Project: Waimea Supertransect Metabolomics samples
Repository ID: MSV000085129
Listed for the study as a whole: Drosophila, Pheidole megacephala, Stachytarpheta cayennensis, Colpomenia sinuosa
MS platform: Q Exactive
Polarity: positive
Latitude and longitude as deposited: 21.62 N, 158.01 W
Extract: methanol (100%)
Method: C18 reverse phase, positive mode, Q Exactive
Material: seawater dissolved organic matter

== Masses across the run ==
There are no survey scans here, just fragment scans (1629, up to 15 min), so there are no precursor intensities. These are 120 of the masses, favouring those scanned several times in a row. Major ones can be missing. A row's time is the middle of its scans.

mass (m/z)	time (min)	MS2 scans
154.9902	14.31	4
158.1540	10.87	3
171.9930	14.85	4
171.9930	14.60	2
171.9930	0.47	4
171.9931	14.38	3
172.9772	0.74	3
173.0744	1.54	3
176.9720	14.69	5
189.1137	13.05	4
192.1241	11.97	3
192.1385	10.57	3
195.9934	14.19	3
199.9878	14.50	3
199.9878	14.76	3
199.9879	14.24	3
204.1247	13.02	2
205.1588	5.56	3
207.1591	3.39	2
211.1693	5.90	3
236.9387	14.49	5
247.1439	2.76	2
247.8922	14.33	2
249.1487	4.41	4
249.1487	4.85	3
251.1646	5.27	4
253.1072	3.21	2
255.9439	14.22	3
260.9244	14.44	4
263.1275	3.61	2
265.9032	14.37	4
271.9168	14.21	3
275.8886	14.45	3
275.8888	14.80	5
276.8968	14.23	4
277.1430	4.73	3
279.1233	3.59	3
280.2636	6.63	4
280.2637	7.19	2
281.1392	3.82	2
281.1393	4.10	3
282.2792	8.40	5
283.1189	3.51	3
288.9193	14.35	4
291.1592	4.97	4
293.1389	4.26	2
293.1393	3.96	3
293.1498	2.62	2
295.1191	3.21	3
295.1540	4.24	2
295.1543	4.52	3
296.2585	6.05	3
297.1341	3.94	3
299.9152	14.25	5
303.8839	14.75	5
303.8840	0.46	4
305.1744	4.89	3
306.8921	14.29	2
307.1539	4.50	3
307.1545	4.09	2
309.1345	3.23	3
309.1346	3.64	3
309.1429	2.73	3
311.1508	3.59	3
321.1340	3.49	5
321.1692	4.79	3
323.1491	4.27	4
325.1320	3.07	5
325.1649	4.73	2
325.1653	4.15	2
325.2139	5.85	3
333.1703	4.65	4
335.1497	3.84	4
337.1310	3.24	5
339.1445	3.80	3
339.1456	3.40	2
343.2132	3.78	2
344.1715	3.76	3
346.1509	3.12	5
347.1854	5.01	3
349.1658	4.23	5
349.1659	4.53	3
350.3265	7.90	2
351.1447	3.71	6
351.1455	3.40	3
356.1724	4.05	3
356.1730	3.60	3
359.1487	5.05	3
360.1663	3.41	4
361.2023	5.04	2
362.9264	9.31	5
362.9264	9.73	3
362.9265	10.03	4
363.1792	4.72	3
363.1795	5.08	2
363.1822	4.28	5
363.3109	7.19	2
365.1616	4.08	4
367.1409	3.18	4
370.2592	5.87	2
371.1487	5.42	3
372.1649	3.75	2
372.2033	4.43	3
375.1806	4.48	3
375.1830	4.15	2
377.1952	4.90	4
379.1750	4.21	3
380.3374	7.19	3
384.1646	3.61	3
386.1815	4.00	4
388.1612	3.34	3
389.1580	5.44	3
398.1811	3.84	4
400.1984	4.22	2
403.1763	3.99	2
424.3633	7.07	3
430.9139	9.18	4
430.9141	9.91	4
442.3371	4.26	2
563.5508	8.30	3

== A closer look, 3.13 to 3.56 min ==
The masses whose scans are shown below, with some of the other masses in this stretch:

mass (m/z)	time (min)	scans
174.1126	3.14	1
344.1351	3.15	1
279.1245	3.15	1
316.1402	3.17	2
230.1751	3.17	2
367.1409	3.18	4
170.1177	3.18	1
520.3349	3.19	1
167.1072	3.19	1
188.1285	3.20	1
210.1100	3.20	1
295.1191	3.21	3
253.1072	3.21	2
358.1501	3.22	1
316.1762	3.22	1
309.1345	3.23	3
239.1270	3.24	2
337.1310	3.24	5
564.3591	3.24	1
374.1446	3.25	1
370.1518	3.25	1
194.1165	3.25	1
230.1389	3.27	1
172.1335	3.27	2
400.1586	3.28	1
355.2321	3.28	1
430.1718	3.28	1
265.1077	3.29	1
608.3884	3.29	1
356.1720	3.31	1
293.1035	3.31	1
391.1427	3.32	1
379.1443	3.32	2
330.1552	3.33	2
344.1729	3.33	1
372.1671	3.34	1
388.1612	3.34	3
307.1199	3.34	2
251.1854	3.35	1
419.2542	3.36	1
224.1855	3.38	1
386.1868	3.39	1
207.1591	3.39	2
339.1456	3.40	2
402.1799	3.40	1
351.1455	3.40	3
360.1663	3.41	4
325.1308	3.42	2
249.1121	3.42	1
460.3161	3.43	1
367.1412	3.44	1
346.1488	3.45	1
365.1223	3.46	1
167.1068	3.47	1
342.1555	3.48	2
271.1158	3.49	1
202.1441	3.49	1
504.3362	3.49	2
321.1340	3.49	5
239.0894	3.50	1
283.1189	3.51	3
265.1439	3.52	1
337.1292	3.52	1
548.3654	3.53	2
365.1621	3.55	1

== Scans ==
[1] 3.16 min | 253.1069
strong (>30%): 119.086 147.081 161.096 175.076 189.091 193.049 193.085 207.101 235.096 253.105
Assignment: Losses from the precursor: CH2O2 to 207.101, CH2O2 + H2O to 189.091. Low-mass fragments fit 119.086 C9H11+.

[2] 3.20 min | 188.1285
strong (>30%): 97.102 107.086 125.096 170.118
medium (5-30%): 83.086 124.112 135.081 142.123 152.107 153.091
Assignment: [M+H]+ of C9H17NO3; best candidate, uncertain: 9-amino-9-oxononanoic acid, NC(=O)CCCCCCCC(=O)O. Confidence 0.53. Likely class: Fatty Acyls.
Fragment ions:
  170.118 C9H16NO2+ (loss of H2O)
  153.091 C9H13O2+ (loss of H2O + NH3)
  152.107 C9H14NO+ (loss of 2 H2O)
  142.123 C8H16NO+ (loss of CH2O2)
  135.081 C9H11O+ (loss of 2 H2O + NH3)
  125.096 C8H13O+ (loss of CH5NO2)
  124.112 C8H14N+ (loss of CH2O2 + H2O)
  107.086 C8H11+
  97.102 C7H13+ (loss of C2H5NO3)
  83.086 C6H11+
Ranked candidates for C9H17NO3 [M+H]+:
  9-amino-9-oxononanoic acid, NC(=O)CCCCCCCC(=O)O, p=0.53
  8-amino-7-oxononanoic acid, CC(N)C(=O)CCCCCC(=O)O, p=0.07
  8-amino-2-methyl-8-oxooctanoic acid, CC(CCCCCC(N)=O)C(=O)O, p=0.05
  not listed, p=0.35

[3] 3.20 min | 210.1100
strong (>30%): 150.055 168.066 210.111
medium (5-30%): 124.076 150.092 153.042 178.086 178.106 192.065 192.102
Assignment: Comes out with scan 2, and the two masses fit one molecule, C9H17NO3, as [M+H]+ there and [M+Na]+ here. The ion is then C9H17NNaO3+.

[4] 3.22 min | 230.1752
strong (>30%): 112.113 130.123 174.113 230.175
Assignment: [M+H]+ of C12H23NO3, probably Icaridin, CCC(C)OC(=O)N1CCCCC1CCO. Confidence 0.81. Likely class: Piperidines.
Fragment ions:
  230.175 precursor
  174.113 C8H16NO3+ (*OC(=O)N1CCCCC1CCO)
  130.123 C7H16NO+ (*N1CCCCC1CCO)
  112.113 C7H14N+
Ranked candidates for C12H23NO3 [M+H]+:
  Icaridin, CCC(C)OC(=O)N1CCCCC1CCO, p=0.81
  not listed, p=0.19

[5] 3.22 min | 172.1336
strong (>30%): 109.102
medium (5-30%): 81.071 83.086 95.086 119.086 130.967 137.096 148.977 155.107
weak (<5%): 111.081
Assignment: Ion formula C9H18NO2+; adduct and structure open. Confidence 1.00.
Fragment ions:
  155.107 C9H15O2+ (loss of NH3)
  137.096 C9H13O+ (loss of H2O + NH3)
  119.086 C9H11+ (loss of 2 H2O + NH3)
  109.102 C8H13+ (loss of CH5NO2)
  95.086 C7H11+ (loss of C2H7NO2)
  83.086 C6H11+ (loss of C3H7NO2)
  81.071 C6H9+ (loss of C3H9NO2)

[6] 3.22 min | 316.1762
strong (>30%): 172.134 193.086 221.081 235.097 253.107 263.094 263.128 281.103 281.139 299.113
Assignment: Ion formula C15H26NO6+; adduct and structure open. Confidence 0.99.
Fragment ions:
  281.139 C15H21O5+ (loss of H2O + NH3)
  263.128 C15H19O4+ (loss of 2 H2O + NH3)
  253.107 C13H17O5+
  235.097 C13H15O4+
  221.081 C12H13O4+
  172.134 C9H18NO2+

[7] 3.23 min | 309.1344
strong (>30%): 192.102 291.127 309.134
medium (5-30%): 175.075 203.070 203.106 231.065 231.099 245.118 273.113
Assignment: Ion formula C16H21O6+; adduct and structure open. A better scan would help confirm this. Confidence 0.97.
Fragment ions:
  309.134 precursor
  273.113 C16H17O4+ (loss of 2 H2O)
  245.118 C15H17O3+ (loss of CH2O2 + H2O)
  231.065 C13H11O4+
  175.075 C11H11O2+

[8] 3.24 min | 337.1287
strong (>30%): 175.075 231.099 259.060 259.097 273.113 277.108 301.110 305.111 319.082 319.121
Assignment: Losses from the precursor: C2H4O2 to 277.108, CH2O2 + H2O to 273.113, C6H10O5 to 175.075.

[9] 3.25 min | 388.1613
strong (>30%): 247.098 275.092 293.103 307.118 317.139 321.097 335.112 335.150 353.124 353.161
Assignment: Ion C17H26NO9+, likely [M+NH4]+ of C17H22O9; structure open. Confidence 0.96. Likely class: Prenol lipids.
Fragment ions:
  353.124 C17H21O8+ (loss of H2O + NH3)
  335.112 C17H19O7+ (loss of 2 H2O + NH3)
  321.097 C16H17O7+
  307.118 C16H19O6+
  293.103 C15H17O6+
  275.092 C15H15O5+
  247.098 C14H15O4+

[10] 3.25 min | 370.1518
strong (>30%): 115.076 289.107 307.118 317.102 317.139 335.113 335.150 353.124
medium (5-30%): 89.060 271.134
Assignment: Ion C17H24NO8+, likely [M+NH4]+ of C17H20O8; structure open. Confidence 0.96.
Fragment ions:
  353.124 C17H21O8+ (loss of NH3)
  335.113 C17H19O7+ (loss of H2O + NH3)
  317.102 C17H17O6+ (loss of 2 H2O + NH3)
  307.118 C16H19O6+ (loss of CH5NO2)
  289.107 C16H17O5+
  115.076 C6H11O2+
  89.060 C4H9O2+

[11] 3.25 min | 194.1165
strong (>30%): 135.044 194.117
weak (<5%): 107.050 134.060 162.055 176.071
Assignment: Ion formula C11H16NO2+; adduct and structure open. Confidence 1.00.
Fragment ions:
  194.117 precursor
  135.044 C8H7O2+ (loss of C3H9N)
  134.060 C8H8NO+ (loss of C3H8O)
  107.050 C7H7O+ (loss of C4H9NO)

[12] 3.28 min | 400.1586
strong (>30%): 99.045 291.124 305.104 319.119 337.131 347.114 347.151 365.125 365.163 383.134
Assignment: Ion C18H26NO9+, likely [M+NH4]+ of C18H22O9; structure open. Confidence 0.89.
Fragment ions:
  383.134 C18H23O9+ (loss of NH3)
  365.125 C18H21O8+ (loss of H2O + NH3)
  347.114 C18H19O7+ (loss of 2 H2O + NH3)
  337.131 C17H21O7+ (loss of CH5NO2)
  319.119 C17H19O6+
  305.104 C16H17O6+
  291.124 C16H19O5+
  99.045 C5H7O2+

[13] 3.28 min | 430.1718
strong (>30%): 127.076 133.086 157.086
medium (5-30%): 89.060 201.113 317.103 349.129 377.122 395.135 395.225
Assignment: Ion C19H28NO10+, likely [M+NH4]+ of C19H24O10; structure open. Confidence 0.94.
Fragment ions:
  395.135 C19H23O9+ (loss of H2O + NH3)
  349.129 C18H21O7+
  317.103 C17H17O6+
  201.113 C10H17O4+
  157.086 C8H13O3+
  133.086 C6H13O3+
  127.076 C7H11O2+
  89.060 C4H9O2+

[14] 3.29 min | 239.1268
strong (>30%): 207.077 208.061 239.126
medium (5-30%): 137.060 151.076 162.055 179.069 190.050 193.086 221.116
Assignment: Ion formula C13H19O4+; adduct and structure open. A better scan would help confirm this. Much of the strong signal is not assigned to this ion.

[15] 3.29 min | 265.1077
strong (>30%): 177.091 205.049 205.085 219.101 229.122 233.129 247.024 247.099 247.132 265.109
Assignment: Ion formula C14H17O5+; adduct and structure open. A better scan would help confirm this. Confidence 0.93.
Fragment ions:
  265.109 precursor
  247.099 C14H15O4+ (loss of H2O)
  177.091 C11H13O2+ (loss of C3H4O3)

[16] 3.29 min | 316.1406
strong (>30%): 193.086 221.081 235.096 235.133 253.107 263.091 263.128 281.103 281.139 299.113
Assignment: Ion C14H22NO7+, likely [M+NH4]+ of C14H18O7; structure open. Confidence 0.96.
Fragment ions:
  299.113 C14H19O7+ (loss of NH3)
  281.103 C14H17O6+ (loss of H2O + NH3)
  263.091 C14H15O5+ (loss of 2 H2O + NH3)
  253.107 C13H17O5+ (loss of CH5NO2)
  235.096 C13H15O4+
  221.081 C12H13O4+
  193.086 C11H13O3+

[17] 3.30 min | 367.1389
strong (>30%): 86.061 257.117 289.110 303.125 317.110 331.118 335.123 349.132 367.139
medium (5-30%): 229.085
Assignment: Ion C18H23O8+, likely [M+H]+ of C18H22O8; structure open. A better scan would help confirm this. Confidence 0.89.
Fragment ions:
  367.139 precursor
  331.118 C18H19O6+ (loss of 2 H2O)
  303.125 C17H19O5+ (loss of CH2O2 + H2O)
  257.117 C16H17O3+

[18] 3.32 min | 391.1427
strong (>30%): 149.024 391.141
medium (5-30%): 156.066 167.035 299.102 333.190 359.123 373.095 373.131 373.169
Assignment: Candidate ion formulas, none certain: C19H24N2O5P+ 0.19.

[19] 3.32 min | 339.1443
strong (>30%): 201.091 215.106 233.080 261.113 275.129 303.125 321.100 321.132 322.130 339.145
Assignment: Reads as metal adduct ion. Confidence 0.54.

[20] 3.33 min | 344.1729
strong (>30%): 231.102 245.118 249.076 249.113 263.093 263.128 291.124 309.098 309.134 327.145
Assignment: Ion C16H26NO7+, likely [M+NH4]+ of C16H22O7; structure open. Confidence 0.97.
Fragment ions:
  327.145 C16H23O7+ (loss of NH3)
  309.134 C16H21O6+ (loss of H2O + NH3)
  291.124 C16H19O5+ (loss of 2 H2O + NH3)
  263.128 C15H19O4+
  263.093 C14H15O5+
  249.113 C14H17O4+
  249.076 C13H13O5+
  245.118 C15H17O3+
  231.102 C14H15O3+

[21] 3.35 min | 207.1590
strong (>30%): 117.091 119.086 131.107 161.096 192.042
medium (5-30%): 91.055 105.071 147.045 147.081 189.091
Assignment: Ion C10H23O4+, likely [M+H]+ of C10H22O4; structure open.

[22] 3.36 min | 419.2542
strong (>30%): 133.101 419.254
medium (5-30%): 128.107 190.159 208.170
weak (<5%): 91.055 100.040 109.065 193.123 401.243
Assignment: Candidate ion formulas, none certain: C23H35N2O5+ 0.66. The first would be C23H34N2O5 as [M+H]+. Assuming C23H35N2O5+: assigned product ions: 401.243 C23H33N2O4+, 208.170 C13H22NO+, 193.123 C12H17O2+, 190.159 C13H20N+, 133.101 C10H13+, 128.107 C7H14NO+, 109.065 C7H9O+, 100.040 C4H6NO2+, 91.055 C7H7+.

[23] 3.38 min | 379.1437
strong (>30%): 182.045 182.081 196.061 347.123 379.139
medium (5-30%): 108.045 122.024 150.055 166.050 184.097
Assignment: Reads as calcium adduct ion (CaC15H30NO5Cl+). Confidence 0.61.

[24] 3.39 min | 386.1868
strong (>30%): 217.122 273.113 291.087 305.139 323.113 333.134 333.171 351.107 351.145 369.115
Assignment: Not annotated.

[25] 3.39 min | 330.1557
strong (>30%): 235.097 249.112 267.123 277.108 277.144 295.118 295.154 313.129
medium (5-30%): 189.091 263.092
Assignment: Ion C15H24NO7+, likely [M+NH4]+ of C15H20O7; structure open. Confidence 0.95.
Fragment ions:
  313.129 C15H21O7+ (loss of NH3)
  295.118 C15H19O6+ (loss of H2O + NH3)
  277.108 C15H17O5+ (loss of 2 H2O + NH3)
  267.123 C14H19O5+ (loss of CH5NO2)
  263.092 C14H15O5+
  249.112 C14H17O4+
  235.097 C13H15O4+
  189.091 C12H13O2+

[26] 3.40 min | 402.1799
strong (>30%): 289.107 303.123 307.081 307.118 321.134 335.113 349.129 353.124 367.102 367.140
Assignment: Reads as calcium adduct ion (CaC17H32NO7+). A better scan would help confirm this. Confidence 0.84.

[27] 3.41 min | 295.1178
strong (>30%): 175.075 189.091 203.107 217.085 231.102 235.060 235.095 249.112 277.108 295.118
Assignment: Ion C15H19O6+, likely [M+H]+ of C15H18O6; structure open. Confidence 0.90.
Fragment ions:
  295.118 precursor
  277.108 C15H17O5+ (loss of H2O)
  249.112 C14H17O4+ (loss of CH2O2)
  235.060 C12H11O5+ (loss of C3H8O)
  231.102 C14H15O3+ (loss of CH2O2 + H2O)
  203.107 C13H15O2+ (loss of C2H4O4)
  189.091 C12H13O2+
  175.075 C11H11O2+
Ranked candidates for C15H18O6 [M+H]+:
  Merrilactone A, CC12OC3C4(C)C(=O)OCC4(C)C4(CC1O)OC(=O)CC324, p=0.10
  not listed, p=0.90

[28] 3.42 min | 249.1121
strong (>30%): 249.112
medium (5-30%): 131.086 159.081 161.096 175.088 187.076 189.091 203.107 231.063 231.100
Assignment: Ion formula C14H17O4+; adduct and structure open. Confidence 1.00.
Fragment ions:
  249.112 precursor
  203.107 C13H15O2+ (loss of CH2O2)
  189.091 C12H13O2+ (loss of C2H4O2)
  187.076 C12H11O2+ (loss of C2H6O2)
  161.096 C11H13O+ (loss of C3H4O3)
  159.081 C11H11O+ (loss of C3H6O3)
  131.086 C10H11+

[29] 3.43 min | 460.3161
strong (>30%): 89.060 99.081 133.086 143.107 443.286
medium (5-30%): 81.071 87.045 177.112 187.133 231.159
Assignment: Low-mass fragments fit 99.081 C6H11O+, 89.060 C4H9O2+, 87.045 C4H7O2+, 81.071 C6H9+.

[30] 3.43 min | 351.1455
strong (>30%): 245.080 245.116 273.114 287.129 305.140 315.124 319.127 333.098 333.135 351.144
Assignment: Ion C18H23O7+, likely [M+H]+ of C18H22O7; structure open. Confidence 0.92.
Fragment ions:
  351.144 precursor
  333.135 C18H21O6+ (loss of H2O)
  315.124 C18H19O5+ (loss of 2 H2O)
  305.140 C17H21O5+ (loss of CH2O2)
  287.129 C17H19O4+ (loss of CH2O2 + H2O)
  273.114 C16H17O4+ (loss of C2H6O3)

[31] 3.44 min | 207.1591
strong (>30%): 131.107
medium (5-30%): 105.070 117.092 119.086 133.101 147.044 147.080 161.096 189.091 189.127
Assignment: Ion C10H23O4+, likely [M+H]+ of C10H22O4; structure open. Confidence 0.98. Likely class: Organooxygen compounds.
Fragment ions:
  131.107 C7H15O2+ (loss of C3H8O2)
  119.086 C9H11+
  117.092 C6H13O2+ (loss of C4H10O2)
  105.070 C8H9+

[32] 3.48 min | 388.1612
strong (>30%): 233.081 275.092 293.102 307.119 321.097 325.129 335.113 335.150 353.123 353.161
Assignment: Ion C17H26NO9+, likely [M+NH4]+ of C17H22O9; structure open. Confidence 0.97. Likely class: Prenol lipids.
Fragment ions:
  353.123 C17H21O8+ (loss of H2O + NH3)
  335.113 C17H19O7+ (loss of 2 H2O + NH3)
  325.129 C16H21O7+ (loss of CH5NO2)
  321.097 C16H17O7+
  307.119 C16H19O6+
  293.102 C15H17O6+
  275.092 C15H15O5+

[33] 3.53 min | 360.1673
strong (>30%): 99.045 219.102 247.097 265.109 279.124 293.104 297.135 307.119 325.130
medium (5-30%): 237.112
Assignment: Ion C16H26NO8+, likely [M+NH4]+ of C16H22O8; structure open. Confidence 0.93.
Fragment ions:
  325.130 C16H21O7+ (loss of H2O + NH3)
  307.119 C16H19O6+ (loss of 2 H2O + NH3)
  297.135 C15H21O6+ (loss of CH5NO2)
  293.104 C15H17O6+
  279.124 C15H19O5+
  265.109 C14H17O5+
  247.097 C14H15O4+
  237.112 C13H17O4+
  219.102 C13H15O3+
  99.045 C5H7O2+

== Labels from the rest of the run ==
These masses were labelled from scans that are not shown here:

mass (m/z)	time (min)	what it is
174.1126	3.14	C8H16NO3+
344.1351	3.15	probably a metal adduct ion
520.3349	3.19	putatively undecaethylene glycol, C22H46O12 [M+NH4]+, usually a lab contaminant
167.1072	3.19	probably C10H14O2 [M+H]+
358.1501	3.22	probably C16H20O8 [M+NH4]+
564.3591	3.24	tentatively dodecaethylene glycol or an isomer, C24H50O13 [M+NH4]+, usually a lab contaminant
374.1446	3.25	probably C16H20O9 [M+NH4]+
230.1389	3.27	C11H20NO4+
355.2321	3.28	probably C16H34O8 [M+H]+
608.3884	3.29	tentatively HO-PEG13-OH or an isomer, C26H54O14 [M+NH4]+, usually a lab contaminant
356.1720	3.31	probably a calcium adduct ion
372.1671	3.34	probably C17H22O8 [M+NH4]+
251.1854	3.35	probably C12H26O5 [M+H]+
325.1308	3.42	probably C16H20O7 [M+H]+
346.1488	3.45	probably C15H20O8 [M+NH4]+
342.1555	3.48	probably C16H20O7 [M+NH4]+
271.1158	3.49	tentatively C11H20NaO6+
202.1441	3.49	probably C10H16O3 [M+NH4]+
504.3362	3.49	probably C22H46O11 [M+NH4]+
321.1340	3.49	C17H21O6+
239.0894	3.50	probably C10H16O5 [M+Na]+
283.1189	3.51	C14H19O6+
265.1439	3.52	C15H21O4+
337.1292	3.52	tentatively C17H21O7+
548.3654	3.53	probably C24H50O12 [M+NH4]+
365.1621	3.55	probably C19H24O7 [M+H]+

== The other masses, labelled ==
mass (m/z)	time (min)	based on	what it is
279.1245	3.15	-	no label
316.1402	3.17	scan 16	probably C14H18O7 [M+NH4]+
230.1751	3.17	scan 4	likely Icaridin, C12H23NO3 [M+H]+
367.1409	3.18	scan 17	probably C18H22O8 [M+H]+
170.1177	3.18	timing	probably [M+H-H2O]+ of the molecule that gives 188.1285 (tentatively 9-amino-9-oxononanoic acid)
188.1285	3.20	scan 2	tentatively 9-amino-9-oxononanoic acid, C9H17NO3 [M+H]+
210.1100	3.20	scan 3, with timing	probably [M+Na]+ of the molecule that gives 188.1285 (tentatively 9-amino-9-oxononanoic acid)
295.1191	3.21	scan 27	probably C15H18O6 [M+H]+
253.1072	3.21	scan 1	no label
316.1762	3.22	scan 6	C15H26NO6+
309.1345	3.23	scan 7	probably C16H21O6+
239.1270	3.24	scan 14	probably C13H19O4+ (the spectrum may be mixed)
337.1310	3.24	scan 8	no label
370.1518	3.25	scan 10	probably C17H20O8 [M+NH4]+
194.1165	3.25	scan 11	C11H16NO2+
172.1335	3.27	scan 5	C9H18NO2+
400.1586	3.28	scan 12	probably C18H22O9 [M+NH4]+
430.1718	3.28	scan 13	probably C19H24O10 [M+NH4]+
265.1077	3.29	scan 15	probably C14H17O5+
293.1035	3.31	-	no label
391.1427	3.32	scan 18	no label
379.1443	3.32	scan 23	probably a calcium adduct ion
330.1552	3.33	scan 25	probably C15H20O7 [M+NH4]+
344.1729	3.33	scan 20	probably C16H22O7 [M+NH4]+
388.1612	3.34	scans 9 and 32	probably C17H22O9 [M+NH4]+
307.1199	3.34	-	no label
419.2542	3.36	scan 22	no label
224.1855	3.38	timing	probably [M+NH4]+ of the molecule that gives 207.1591 (C10H22O4)
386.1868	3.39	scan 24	no label
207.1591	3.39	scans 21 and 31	probably C10H22O4 [M+H]+
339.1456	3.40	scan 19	probably a metal adduct ion
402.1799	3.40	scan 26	probably a calcium adduct ion
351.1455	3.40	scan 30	probably C18H22O7 [M+H]+
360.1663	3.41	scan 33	probably C16H22O8 [M+NH4]+
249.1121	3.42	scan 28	C14H17O4+
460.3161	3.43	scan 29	no label
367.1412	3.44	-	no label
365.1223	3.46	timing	probably [M+Na]+ of the molecule that gives 360.1663 (C16H22O8)
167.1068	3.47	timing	probably [M+H-H2O]+ of the molecule that gives 202.1441 (C10H16O3)

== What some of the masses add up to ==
- At 3.20 min, 3 masses probably come from one molecule, tentatively 9-amino-9-oxononanoic acid (C9H17NO3): 188.1285 [M+H]+, 210.1100 [M+Na]+ and 170.1177 [M+H-H2O]+.
- At 3.39 min, 2 masses probably come from one molecule, C10H22O4: 207.1591 [M+H]+ and 224.1855 [M+NH4]+.
- At 3.41 min, 2 masses probably come from one molecule, C16H22O8: 360.1663 [M+NH4]+ and 365.1223 [M+Na]+.
- At 3.49 min, 2 masses probably come from one molecule, C10H16O3: 202.1441 [M+NH4]+ and 167.1068 [M+H-H2O]+.